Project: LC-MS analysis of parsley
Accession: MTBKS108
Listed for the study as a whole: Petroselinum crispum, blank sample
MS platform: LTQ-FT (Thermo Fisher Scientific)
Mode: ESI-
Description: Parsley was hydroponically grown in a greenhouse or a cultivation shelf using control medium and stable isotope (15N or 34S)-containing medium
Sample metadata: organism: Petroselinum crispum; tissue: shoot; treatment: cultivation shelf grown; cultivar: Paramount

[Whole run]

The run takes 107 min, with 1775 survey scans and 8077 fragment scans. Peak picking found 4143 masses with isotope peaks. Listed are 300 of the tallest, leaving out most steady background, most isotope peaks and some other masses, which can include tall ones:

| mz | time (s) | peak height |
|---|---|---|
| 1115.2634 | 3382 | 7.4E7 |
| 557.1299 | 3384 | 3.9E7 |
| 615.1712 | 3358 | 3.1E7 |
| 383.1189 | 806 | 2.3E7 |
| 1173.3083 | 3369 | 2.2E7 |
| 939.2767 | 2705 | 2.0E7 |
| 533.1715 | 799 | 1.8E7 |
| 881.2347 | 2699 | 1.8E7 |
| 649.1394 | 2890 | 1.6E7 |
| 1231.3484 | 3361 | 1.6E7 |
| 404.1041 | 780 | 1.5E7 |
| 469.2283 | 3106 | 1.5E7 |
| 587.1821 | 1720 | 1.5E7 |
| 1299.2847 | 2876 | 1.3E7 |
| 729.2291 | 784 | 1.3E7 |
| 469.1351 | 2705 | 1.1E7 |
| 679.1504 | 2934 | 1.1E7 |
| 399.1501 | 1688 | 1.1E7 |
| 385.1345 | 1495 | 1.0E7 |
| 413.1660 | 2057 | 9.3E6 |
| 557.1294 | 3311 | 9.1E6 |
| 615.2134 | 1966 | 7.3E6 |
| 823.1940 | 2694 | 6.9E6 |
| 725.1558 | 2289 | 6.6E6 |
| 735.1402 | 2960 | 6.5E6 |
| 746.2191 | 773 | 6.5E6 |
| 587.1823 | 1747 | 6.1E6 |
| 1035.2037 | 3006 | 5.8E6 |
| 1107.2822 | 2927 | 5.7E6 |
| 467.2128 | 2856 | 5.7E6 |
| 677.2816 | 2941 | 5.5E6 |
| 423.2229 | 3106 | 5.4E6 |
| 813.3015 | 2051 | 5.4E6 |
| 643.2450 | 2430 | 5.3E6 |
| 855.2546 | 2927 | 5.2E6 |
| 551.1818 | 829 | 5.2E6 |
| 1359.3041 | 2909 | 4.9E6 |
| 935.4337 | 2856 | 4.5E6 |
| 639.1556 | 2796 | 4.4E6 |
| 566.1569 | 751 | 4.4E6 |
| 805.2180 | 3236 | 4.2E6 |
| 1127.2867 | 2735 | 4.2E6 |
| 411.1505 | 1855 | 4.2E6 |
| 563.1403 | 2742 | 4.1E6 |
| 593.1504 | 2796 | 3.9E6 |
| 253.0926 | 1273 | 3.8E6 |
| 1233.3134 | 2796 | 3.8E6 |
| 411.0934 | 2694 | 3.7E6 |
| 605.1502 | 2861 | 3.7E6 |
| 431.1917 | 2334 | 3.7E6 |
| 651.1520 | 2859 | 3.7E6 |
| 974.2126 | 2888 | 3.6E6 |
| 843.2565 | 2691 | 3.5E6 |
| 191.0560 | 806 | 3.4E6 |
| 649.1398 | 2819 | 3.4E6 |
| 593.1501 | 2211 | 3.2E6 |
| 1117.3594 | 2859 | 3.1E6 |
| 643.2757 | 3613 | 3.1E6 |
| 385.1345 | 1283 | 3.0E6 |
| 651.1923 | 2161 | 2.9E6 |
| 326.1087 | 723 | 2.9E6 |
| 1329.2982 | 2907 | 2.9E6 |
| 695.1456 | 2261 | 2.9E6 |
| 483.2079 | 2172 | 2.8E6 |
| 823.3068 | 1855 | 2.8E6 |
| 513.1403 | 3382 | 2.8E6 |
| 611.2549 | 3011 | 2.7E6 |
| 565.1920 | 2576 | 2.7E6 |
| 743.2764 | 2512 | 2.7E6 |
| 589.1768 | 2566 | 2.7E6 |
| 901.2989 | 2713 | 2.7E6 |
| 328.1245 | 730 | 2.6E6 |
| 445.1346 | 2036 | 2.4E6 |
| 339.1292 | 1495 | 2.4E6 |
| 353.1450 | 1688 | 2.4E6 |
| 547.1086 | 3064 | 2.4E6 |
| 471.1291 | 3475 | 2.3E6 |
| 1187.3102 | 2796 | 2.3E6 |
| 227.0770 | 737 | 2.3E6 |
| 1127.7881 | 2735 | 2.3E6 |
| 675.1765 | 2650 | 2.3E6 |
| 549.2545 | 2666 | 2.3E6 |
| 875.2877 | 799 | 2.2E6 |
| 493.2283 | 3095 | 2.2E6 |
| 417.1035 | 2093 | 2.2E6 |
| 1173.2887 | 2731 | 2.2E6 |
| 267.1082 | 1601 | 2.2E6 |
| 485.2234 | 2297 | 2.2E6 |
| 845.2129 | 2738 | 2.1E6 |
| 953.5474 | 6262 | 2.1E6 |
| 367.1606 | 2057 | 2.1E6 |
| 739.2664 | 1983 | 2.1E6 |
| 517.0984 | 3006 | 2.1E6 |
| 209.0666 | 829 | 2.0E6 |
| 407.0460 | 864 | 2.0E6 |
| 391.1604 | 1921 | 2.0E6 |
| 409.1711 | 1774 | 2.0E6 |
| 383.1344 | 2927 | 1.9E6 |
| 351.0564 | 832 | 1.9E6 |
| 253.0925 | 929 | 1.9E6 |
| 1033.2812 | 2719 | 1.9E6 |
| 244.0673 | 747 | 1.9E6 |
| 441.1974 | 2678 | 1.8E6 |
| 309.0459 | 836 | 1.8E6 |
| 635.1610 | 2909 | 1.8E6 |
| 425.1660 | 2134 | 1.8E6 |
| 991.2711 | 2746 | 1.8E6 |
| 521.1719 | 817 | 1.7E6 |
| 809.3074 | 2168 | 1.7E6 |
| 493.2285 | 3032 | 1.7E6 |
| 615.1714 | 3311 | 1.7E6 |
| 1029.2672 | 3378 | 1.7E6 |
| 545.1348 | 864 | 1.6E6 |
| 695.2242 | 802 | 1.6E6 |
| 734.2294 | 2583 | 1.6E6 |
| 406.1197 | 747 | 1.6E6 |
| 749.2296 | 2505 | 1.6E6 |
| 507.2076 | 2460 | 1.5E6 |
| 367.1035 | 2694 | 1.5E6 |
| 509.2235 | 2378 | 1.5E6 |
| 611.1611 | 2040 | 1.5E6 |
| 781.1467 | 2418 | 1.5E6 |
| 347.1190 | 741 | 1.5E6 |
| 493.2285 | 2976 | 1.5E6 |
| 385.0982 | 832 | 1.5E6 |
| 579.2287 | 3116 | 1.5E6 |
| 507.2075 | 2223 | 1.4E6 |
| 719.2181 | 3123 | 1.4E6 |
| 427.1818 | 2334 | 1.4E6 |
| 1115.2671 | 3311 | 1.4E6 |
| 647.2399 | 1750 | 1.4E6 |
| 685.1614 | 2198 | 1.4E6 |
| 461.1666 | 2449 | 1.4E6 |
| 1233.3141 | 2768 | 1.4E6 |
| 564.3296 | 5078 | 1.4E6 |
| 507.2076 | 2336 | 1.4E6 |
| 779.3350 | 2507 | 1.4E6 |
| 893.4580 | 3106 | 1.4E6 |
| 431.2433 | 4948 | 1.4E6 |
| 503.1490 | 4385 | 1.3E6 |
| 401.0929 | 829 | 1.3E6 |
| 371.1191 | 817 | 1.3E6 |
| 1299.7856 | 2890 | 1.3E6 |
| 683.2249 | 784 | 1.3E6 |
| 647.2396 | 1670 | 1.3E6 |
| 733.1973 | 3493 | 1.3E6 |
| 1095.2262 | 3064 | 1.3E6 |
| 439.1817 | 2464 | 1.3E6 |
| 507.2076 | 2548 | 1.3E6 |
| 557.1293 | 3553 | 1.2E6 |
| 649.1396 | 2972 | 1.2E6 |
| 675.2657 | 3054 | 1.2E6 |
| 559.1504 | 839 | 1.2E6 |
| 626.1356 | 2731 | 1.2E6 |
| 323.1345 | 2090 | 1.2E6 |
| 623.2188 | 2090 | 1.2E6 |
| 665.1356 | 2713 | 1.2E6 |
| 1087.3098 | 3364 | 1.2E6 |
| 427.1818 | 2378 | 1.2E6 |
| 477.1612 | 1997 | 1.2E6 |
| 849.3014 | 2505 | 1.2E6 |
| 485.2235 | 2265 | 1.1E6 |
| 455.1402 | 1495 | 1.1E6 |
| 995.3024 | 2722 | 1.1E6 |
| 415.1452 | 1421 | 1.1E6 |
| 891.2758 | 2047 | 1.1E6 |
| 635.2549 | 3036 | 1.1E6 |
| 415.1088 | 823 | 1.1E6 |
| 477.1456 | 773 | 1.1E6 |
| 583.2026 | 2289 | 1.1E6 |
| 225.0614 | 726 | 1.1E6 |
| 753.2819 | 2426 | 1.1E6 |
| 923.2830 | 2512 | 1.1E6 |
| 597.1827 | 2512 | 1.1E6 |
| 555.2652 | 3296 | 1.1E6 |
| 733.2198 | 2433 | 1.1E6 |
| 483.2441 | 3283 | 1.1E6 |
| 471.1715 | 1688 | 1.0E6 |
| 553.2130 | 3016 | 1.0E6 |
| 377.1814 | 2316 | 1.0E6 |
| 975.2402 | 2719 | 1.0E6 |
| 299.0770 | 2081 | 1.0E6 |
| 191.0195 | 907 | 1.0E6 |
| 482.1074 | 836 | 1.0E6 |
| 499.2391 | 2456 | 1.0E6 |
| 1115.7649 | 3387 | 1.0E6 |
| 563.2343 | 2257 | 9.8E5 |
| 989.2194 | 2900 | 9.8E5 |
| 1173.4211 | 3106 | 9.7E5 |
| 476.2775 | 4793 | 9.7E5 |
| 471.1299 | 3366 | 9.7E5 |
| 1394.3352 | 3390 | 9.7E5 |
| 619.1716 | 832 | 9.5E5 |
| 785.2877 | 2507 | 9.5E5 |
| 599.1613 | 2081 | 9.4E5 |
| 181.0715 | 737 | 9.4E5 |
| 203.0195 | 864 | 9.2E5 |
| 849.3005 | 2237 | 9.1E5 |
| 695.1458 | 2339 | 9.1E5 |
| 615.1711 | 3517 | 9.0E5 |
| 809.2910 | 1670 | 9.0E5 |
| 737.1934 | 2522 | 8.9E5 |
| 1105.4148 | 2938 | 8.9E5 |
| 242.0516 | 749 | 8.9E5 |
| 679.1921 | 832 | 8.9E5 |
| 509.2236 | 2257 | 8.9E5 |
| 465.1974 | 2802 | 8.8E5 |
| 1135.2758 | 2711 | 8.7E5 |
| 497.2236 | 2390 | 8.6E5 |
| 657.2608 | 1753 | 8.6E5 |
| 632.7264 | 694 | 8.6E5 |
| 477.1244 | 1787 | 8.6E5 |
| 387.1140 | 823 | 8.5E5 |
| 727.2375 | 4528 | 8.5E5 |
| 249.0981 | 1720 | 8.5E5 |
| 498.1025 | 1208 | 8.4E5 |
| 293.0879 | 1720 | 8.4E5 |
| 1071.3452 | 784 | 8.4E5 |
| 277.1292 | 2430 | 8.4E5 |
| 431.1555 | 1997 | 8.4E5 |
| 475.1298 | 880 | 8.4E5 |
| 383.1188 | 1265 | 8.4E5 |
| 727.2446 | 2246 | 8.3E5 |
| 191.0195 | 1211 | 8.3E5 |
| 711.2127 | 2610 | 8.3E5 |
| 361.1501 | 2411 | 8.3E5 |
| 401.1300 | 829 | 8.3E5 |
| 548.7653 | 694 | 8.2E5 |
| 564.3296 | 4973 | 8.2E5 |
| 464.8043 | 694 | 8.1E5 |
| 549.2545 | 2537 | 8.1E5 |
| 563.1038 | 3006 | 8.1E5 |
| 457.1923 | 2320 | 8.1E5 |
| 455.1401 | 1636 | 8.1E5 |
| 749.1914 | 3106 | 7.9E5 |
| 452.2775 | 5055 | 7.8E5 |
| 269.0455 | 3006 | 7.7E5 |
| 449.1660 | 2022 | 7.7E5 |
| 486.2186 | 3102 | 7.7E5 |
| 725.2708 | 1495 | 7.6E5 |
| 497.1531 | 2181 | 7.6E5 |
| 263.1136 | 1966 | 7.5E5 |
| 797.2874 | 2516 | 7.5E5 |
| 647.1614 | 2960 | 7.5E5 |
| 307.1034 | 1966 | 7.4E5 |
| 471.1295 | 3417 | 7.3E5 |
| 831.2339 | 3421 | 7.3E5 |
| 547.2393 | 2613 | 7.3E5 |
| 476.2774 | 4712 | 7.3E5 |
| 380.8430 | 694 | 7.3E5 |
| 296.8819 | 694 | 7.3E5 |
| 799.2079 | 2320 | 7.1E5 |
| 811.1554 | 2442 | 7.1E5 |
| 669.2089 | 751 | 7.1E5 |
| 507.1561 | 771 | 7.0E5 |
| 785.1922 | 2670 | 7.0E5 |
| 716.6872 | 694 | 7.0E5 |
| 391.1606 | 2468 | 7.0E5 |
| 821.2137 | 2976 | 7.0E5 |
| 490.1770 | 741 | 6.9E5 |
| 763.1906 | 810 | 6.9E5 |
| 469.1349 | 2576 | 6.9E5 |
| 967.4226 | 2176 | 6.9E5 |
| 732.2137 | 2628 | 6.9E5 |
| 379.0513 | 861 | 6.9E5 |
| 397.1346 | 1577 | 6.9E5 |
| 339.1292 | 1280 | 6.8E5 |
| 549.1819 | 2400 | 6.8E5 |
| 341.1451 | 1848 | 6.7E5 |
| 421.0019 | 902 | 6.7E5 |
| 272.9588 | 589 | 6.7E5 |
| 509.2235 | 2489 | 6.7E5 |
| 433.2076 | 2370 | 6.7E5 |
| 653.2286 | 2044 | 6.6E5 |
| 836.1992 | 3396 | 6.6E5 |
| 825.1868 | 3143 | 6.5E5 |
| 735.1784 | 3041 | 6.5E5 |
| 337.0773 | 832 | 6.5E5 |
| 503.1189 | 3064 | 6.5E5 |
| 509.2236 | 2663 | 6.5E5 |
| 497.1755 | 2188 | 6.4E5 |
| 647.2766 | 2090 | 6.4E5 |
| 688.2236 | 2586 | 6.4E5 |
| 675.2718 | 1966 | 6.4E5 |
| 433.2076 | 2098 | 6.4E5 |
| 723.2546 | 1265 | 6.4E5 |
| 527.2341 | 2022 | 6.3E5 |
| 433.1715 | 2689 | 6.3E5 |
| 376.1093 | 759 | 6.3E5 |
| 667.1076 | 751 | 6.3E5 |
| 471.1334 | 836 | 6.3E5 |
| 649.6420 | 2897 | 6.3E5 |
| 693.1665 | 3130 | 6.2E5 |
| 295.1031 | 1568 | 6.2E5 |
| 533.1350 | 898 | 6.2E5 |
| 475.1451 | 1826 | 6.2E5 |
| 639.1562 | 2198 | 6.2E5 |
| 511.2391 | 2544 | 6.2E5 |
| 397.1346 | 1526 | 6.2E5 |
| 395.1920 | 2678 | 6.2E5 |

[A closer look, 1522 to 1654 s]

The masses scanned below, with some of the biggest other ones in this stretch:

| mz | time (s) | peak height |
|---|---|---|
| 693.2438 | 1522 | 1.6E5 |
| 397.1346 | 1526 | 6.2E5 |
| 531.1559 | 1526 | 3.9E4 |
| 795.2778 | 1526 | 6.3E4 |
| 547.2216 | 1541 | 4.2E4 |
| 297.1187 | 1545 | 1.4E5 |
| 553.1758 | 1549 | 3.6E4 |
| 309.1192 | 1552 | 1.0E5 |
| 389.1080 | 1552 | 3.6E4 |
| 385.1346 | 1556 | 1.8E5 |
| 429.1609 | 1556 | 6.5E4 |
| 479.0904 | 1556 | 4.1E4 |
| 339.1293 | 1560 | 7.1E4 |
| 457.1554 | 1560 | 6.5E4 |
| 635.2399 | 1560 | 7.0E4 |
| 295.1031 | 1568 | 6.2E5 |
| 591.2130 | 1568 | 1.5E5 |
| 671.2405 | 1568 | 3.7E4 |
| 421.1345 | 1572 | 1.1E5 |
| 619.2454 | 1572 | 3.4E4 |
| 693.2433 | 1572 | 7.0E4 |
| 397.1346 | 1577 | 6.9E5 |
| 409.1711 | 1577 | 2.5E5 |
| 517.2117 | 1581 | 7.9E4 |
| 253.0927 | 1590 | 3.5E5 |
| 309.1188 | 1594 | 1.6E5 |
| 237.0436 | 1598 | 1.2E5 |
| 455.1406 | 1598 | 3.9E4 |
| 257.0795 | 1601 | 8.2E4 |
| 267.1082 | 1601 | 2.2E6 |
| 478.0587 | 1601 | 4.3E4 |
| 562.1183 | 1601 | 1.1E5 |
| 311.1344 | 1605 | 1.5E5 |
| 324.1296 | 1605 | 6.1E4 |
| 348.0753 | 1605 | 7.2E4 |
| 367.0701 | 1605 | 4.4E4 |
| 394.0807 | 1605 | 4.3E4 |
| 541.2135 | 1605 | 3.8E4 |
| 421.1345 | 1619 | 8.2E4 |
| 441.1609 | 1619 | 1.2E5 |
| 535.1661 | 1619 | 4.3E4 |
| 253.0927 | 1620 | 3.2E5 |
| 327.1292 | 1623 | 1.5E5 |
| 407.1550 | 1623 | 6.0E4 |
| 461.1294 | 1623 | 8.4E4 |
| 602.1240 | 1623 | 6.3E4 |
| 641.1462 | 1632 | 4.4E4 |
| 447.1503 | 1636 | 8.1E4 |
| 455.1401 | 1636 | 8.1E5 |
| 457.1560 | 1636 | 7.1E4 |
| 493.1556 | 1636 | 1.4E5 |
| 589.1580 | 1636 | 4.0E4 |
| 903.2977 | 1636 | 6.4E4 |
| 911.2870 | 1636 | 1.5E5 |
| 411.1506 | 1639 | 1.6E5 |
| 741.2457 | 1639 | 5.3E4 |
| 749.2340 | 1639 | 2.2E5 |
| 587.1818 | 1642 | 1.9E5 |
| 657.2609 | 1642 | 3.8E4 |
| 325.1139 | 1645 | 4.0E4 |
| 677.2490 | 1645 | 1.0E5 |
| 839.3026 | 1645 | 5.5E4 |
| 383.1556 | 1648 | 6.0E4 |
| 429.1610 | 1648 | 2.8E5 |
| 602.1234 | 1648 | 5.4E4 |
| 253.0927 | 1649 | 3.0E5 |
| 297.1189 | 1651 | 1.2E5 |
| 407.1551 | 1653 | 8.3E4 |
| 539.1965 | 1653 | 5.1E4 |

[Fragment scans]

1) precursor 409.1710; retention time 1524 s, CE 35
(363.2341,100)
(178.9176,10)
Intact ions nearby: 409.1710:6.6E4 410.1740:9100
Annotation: Tentative composition C17H29O11-. This scan alone may not settle the call. Some main peaks are unassigned, so the spectrum may be mixed.

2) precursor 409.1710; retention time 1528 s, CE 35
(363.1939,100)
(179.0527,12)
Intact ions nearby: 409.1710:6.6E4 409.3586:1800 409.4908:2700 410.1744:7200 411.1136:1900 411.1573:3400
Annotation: Tentative composition C17H29O11-. This scan alone may not settle the call. Some main peaks are unassigned, so the spectrum may be mixed.

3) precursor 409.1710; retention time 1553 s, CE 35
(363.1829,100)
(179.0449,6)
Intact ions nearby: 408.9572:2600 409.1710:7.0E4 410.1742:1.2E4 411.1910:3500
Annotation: Ion formula C17H29O11-; adduct and structure open. This scan alone may not settle the call. Some main peaks are unassigned, so the spectrum may be mixed.

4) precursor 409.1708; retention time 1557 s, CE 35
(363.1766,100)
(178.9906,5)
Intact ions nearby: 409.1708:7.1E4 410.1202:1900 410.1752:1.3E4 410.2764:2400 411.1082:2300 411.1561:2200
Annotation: Ion formula C17H29O11-; adduct and structure open. This scan alone may not settle the call. Some main peaks are unassigned, so the spectrum may be mixed.

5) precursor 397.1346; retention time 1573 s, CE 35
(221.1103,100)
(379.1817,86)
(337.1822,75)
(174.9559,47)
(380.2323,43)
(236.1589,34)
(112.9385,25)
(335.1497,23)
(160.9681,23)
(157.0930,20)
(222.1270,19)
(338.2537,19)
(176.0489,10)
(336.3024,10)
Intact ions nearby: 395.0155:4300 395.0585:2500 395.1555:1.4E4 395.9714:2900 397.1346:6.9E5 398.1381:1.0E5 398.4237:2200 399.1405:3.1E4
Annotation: Ion formula C15H25O12-; adduct and structure open. This scan alone may not settle the call. Some main peaks are unassigned, so the spectrum may be mixed.

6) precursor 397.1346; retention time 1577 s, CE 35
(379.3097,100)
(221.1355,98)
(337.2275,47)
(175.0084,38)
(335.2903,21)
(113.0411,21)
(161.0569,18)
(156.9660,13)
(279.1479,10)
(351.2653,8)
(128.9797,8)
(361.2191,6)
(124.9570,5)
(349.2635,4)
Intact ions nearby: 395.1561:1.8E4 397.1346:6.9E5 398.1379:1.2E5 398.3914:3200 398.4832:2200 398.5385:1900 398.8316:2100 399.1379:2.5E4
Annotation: Ion formula C15H25O12-; adduct and structure open. This scan alone may not settle the call. Some main peaks are unassigned, so the spectrum may be mixed.

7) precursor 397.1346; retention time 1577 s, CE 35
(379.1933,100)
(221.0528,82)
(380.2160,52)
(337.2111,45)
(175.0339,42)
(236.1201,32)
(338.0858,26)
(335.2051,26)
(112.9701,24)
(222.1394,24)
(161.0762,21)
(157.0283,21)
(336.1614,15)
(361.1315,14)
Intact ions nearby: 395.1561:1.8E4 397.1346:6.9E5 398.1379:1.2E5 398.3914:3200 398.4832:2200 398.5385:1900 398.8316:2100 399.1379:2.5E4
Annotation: Tentative composition C15H25O12-. This scan alone may not settle the call. Some main peaks are unassigned, so the spectrum may be mixed.

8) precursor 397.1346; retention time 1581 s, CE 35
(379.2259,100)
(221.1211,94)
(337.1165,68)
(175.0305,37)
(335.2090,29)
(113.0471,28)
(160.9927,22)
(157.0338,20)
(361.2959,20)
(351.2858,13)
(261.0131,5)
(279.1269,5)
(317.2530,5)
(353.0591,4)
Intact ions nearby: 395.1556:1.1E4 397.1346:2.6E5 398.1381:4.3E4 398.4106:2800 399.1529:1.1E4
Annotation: Ion formula C15H25O12-; adduct and structure open. This scan alone may not settle the call. Some main peaks are unassigned, so the spectrum may be mixed.

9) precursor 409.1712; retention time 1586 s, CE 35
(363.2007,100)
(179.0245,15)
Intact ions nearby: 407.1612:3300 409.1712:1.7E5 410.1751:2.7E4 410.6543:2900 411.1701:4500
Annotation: Ion formula C17H29O11-; adduct and structure open. This scan alone may not settle the call. Some main peaks are unassigned, so the spectrum may be mixed.

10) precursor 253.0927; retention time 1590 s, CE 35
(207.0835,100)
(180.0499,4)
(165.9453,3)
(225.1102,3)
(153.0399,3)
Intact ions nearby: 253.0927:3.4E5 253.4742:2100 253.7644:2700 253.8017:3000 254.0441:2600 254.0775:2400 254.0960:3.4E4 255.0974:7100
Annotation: Tentative composition C9H17O8-.

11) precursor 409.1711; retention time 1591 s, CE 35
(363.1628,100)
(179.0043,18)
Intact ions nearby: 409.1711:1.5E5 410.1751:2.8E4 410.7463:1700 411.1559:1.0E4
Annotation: Ion formula C17H29O11-; adduct and structure open. This scan alone may not settle the call.

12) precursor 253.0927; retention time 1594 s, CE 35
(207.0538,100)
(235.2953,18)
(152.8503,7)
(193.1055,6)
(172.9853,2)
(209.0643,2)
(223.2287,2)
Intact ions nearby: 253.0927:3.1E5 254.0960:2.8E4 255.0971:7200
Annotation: Tentative composition C9H17O8-. Some main peaks are unassigned, so the spectrum may be mixed.

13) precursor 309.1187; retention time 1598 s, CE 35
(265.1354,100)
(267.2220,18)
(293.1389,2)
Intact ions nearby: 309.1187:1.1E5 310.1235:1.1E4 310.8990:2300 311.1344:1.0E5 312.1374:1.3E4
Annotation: Tentative composition C12H21O9-. Some main peaks are unassigned, so the spectrum may be mixed.

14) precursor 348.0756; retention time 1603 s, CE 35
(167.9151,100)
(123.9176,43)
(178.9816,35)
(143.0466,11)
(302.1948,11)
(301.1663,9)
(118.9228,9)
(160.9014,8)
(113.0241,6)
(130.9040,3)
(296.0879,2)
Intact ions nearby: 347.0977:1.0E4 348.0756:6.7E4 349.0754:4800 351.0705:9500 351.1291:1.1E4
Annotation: No confident match or formula.

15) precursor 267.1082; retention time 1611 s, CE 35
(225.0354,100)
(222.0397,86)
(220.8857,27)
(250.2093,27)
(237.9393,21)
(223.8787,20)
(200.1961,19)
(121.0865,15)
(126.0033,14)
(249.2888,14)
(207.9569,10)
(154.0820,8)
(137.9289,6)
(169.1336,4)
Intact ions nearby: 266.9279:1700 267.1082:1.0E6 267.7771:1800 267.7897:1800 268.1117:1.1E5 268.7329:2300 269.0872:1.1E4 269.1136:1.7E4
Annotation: Tentative composition C10H19O8-. This scan alone may not settle the call. Some main peaks are unassigned, so the spectrum may be mixed.

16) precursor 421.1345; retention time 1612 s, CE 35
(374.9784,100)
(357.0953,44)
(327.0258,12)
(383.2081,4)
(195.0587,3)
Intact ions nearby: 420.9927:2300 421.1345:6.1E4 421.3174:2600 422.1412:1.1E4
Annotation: Ion formula C17H25O12-; adduct and structure open. This scan alone may not settle the call. Some main peaks are unassigned, so the spectrum may be mixed.

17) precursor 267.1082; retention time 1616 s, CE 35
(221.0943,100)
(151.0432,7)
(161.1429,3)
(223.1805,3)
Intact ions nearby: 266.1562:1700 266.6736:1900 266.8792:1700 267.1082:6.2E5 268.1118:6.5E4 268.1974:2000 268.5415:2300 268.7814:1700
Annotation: Tentative composition C10H19O8-. This scan alone may not settle the call. Some main peaks are unassigned, so the spectrum may be mixed.

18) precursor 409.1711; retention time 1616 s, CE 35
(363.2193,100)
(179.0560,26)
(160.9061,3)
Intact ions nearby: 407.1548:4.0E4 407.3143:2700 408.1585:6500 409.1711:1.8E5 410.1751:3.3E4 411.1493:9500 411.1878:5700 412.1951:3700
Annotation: Tentative composition C17H29O11-. Some main peaks are unassigned, so the spectrum may be mixed.

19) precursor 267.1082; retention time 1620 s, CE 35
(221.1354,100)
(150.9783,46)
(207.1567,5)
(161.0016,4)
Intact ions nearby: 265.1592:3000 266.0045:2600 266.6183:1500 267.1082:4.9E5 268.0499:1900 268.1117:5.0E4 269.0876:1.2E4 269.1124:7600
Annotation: Tentative composition C10H19O8-. This scan alone may not settle the call. Some main peaks are unassigned, so the spectrum may be mixed.

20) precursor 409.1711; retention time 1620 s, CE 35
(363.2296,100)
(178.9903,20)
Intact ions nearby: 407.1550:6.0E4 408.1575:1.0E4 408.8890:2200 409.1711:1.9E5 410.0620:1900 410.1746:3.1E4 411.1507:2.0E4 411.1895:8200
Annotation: Ion formula C17H29O11-; adduct and structure open. This scan alone may not settle the call. Some main peaks are unassigned, so the spectrum may be mixed.

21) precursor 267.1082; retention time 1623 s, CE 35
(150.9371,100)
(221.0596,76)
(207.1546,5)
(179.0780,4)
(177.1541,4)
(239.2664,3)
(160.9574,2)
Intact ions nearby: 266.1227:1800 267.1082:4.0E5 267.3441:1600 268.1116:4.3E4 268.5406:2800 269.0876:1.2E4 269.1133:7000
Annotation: Tentative composition C10H19O8-. This scan alone may not settle the call. Some main peaks are unassigned, so the spectrum may be mixed.

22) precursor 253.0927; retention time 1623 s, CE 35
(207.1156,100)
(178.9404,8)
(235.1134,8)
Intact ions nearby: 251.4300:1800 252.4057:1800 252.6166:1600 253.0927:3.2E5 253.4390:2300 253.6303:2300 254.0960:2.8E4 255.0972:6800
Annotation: Tentative composition C9H17O8-. Some main peaks are unassigned, so the spectrum may be mixed.

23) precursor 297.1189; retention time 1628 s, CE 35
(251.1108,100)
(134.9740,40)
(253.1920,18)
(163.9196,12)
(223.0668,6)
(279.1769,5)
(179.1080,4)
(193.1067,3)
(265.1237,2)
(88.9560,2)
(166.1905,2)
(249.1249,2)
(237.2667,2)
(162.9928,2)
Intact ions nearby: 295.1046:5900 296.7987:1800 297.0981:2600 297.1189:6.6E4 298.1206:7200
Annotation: Tentative composition C11H21O9-.

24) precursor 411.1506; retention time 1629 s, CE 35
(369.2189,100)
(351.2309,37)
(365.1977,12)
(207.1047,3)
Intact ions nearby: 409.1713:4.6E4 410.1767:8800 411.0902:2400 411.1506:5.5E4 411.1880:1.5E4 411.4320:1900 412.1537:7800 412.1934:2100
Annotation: Tentative composition C16H27O12-. This scan alone may not settle the call. Some main peaks are unassigned, so the spectrum may be mixed.

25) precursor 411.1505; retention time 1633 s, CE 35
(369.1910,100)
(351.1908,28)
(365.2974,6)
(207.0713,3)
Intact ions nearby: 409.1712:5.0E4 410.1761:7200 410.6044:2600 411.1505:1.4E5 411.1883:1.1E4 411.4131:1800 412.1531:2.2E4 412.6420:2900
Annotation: Tentative composition C16H27O12-. This scan alone may not settle the call. Some main peaks are unassigned, so the spectrum may be mixed.

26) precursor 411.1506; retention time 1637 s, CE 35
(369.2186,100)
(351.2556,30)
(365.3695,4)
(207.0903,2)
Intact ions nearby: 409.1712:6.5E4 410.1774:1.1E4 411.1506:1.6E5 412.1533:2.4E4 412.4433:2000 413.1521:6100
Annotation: Tentative composition C16H27O12-. This scan alone may not settle the call. Some main peaks are unassigned, so the spectrum may be mixed.

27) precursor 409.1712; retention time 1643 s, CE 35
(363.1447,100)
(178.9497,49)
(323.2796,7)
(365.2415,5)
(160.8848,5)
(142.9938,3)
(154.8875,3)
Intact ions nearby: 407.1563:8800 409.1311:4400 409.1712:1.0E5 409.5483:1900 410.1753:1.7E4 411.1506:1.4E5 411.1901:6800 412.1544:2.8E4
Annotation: Ion formula C17H29O11-; adduct and structure open. This scan alone may not settle the call. Some main peaks are unassigned, so the spectrum may be mixed.

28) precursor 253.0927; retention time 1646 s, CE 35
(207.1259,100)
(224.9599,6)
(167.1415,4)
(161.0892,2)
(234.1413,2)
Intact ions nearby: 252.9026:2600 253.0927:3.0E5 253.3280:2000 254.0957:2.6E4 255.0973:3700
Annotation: Tentative composition C9H17O8-. Some main peaks are unassigned, so the spectrum may be mixed.

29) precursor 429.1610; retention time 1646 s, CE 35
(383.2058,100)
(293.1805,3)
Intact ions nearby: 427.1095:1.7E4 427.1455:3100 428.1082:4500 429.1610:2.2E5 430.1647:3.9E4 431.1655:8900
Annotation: Tentative composition C16H29O13-. This ion alone may not settle the call. Some main peaks are unassigned, so the spectrum may be mixed.

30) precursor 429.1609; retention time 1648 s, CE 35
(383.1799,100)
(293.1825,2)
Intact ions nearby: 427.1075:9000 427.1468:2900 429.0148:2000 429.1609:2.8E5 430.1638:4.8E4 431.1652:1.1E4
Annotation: Tentative composition C16H29O13-. This ion alone may not settle the call. Some main peaks are unassigned, so the spectrum may be mixed.

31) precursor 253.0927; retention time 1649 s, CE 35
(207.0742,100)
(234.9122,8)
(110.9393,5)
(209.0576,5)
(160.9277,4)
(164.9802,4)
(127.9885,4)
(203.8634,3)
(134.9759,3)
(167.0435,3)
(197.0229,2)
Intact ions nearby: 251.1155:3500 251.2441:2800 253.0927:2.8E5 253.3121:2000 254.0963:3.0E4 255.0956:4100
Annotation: Tentative composition C9H17O8-. This scan alone may not settle the call. Some main peaks are unassigned, so the spectrum may be mixed.

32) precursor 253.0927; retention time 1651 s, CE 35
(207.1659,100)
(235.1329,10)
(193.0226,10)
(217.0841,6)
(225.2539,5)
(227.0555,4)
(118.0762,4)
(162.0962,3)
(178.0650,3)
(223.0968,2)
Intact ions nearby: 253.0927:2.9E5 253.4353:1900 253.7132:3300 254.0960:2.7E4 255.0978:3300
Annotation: Tentative composition C9H17O8-. Some main peaks are unassigned, so the spectrum may be mixed.

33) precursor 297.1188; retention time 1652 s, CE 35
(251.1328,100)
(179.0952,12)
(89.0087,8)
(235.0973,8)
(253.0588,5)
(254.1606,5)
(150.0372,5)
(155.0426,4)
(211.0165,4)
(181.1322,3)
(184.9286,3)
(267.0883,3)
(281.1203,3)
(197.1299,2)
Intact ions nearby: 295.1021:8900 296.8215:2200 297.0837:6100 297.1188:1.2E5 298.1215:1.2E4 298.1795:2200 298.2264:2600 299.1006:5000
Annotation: Tentative composition C11H21O9-. This scan alone may not settle the call. Some main peaks are unassigned, so the spectrum may be mixed.

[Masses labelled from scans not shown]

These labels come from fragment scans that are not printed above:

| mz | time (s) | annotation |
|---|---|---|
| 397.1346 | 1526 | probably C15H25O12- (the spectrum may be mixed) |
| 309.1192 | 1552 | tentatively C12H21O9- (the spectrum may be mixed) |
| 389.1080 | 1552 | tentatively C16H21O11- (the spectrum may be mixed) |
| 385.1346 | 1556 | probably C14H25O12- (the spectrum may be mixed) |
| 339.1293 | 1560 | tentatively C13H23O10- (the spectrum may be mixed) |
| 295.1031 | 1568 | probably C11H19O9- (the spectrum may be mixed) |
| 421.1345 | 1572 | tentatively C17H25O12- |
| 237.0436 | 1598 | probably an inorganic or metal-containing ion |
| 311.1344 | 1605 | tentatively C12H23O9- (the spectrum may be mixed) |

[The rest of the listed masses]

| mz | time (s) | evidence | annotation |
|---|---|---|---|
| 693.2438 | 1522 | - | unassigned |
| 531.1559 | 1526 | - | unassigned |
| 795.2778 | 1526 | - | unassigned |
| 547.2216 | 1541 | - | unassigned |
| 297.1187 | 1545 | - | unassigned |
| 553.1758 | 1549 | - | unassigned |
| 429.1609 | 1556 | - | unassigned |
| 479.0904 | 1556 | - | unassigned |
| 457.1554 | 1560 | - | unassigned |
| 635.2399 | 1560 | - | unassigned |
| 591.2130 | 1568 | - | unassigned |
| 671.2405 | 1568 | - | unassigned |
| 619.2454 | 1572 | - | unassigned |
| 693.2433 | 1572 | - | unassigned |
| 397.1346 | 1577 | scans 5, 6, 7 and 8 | probably C15H25O12- (the spectrum may be mixed) |
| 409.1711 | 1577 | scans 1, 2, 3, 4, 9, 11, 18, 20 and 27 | tentatively C17H29O11- (the spectrum may be mixed) |
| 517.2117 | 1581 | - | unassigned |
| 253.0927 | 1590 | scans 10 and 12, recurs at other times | tentatively C9H17O8- (perhaps background, or a peak's tail) |
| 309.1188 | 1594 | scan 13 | tentatively C12H21O9- (the spectrum may be mixed) |
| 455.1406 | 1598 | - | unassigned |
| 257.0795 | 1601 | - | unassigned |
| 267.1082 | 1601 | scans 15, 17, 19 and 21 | tentatively C10H19O8- (the spectrum may be mixed) |
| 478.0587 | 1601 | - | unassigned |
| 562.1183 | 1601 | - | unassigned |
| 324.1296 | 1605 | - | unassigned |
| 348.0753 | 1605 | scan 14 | unassigned |
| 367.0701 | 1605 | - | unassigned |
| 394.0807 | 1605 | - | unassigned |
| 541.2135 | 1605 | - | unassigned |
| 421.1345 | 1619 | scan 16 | probably C17H25O12- (the spectrum may be mixed) |
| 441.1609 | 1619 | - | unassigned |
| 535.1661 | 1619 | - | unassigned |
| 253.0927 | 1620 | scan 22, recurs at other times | tentatively C9H17O8- (the spectrum may be mixed) (perhaps background, or a peak's tail) |
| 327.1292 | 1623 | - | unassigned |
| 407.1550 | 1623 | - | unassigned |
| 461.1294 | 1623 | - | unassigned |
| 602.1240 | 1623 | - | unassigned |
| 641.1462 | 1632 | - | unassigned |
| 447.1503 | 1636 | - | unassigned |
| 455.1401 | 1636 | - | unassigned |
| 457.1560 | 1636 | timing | probably [M+HCOO]- of the molecule that gives 411.1506 (tentatively C16H28O12) |
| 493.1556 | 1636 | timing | probably [M-H+CH3COONa]- of the molecule that gives 411.1506 (tentatively C16H28O12) |
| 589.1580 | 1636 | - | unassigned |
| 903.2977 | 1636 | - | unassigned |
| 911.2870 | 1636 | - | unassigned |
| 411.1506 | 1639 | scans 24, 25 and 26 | tentatively C16H27O12- (the spectrum may be mixed), which with 457.1560 and 493.1556 fits [M-H]- of C16H28O12 |
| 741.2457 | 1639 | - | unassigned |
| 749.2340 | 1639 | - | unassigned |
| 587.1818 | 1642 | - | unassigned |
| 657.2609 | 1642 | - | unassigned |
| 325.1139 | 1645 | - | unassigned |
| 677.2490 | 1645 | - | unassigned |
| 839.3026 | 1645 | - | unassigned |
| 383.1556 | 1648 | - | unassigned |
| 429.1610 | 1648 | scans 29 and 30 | tentatively C16H29O13- (the spectrum may be mixed) |
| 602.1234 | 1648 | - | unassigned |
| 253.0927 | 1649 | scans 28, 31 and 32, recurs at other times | tentatively C9H17O8- (the spectrum may be mixed) (perhaps background, or a peak's tail) |
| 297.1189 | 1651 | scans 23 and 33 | tentatively C11H21O9- |
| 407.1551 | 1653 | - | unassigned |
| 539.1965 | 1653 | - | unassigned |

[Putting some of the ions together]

- At 1639 s, 3 masses probably come from one molecule, C16H28O12: 411.1506 [M-H]-, 457.1560 [M+HCOO]- and 493.1556 [M-H+CH3COONa]-.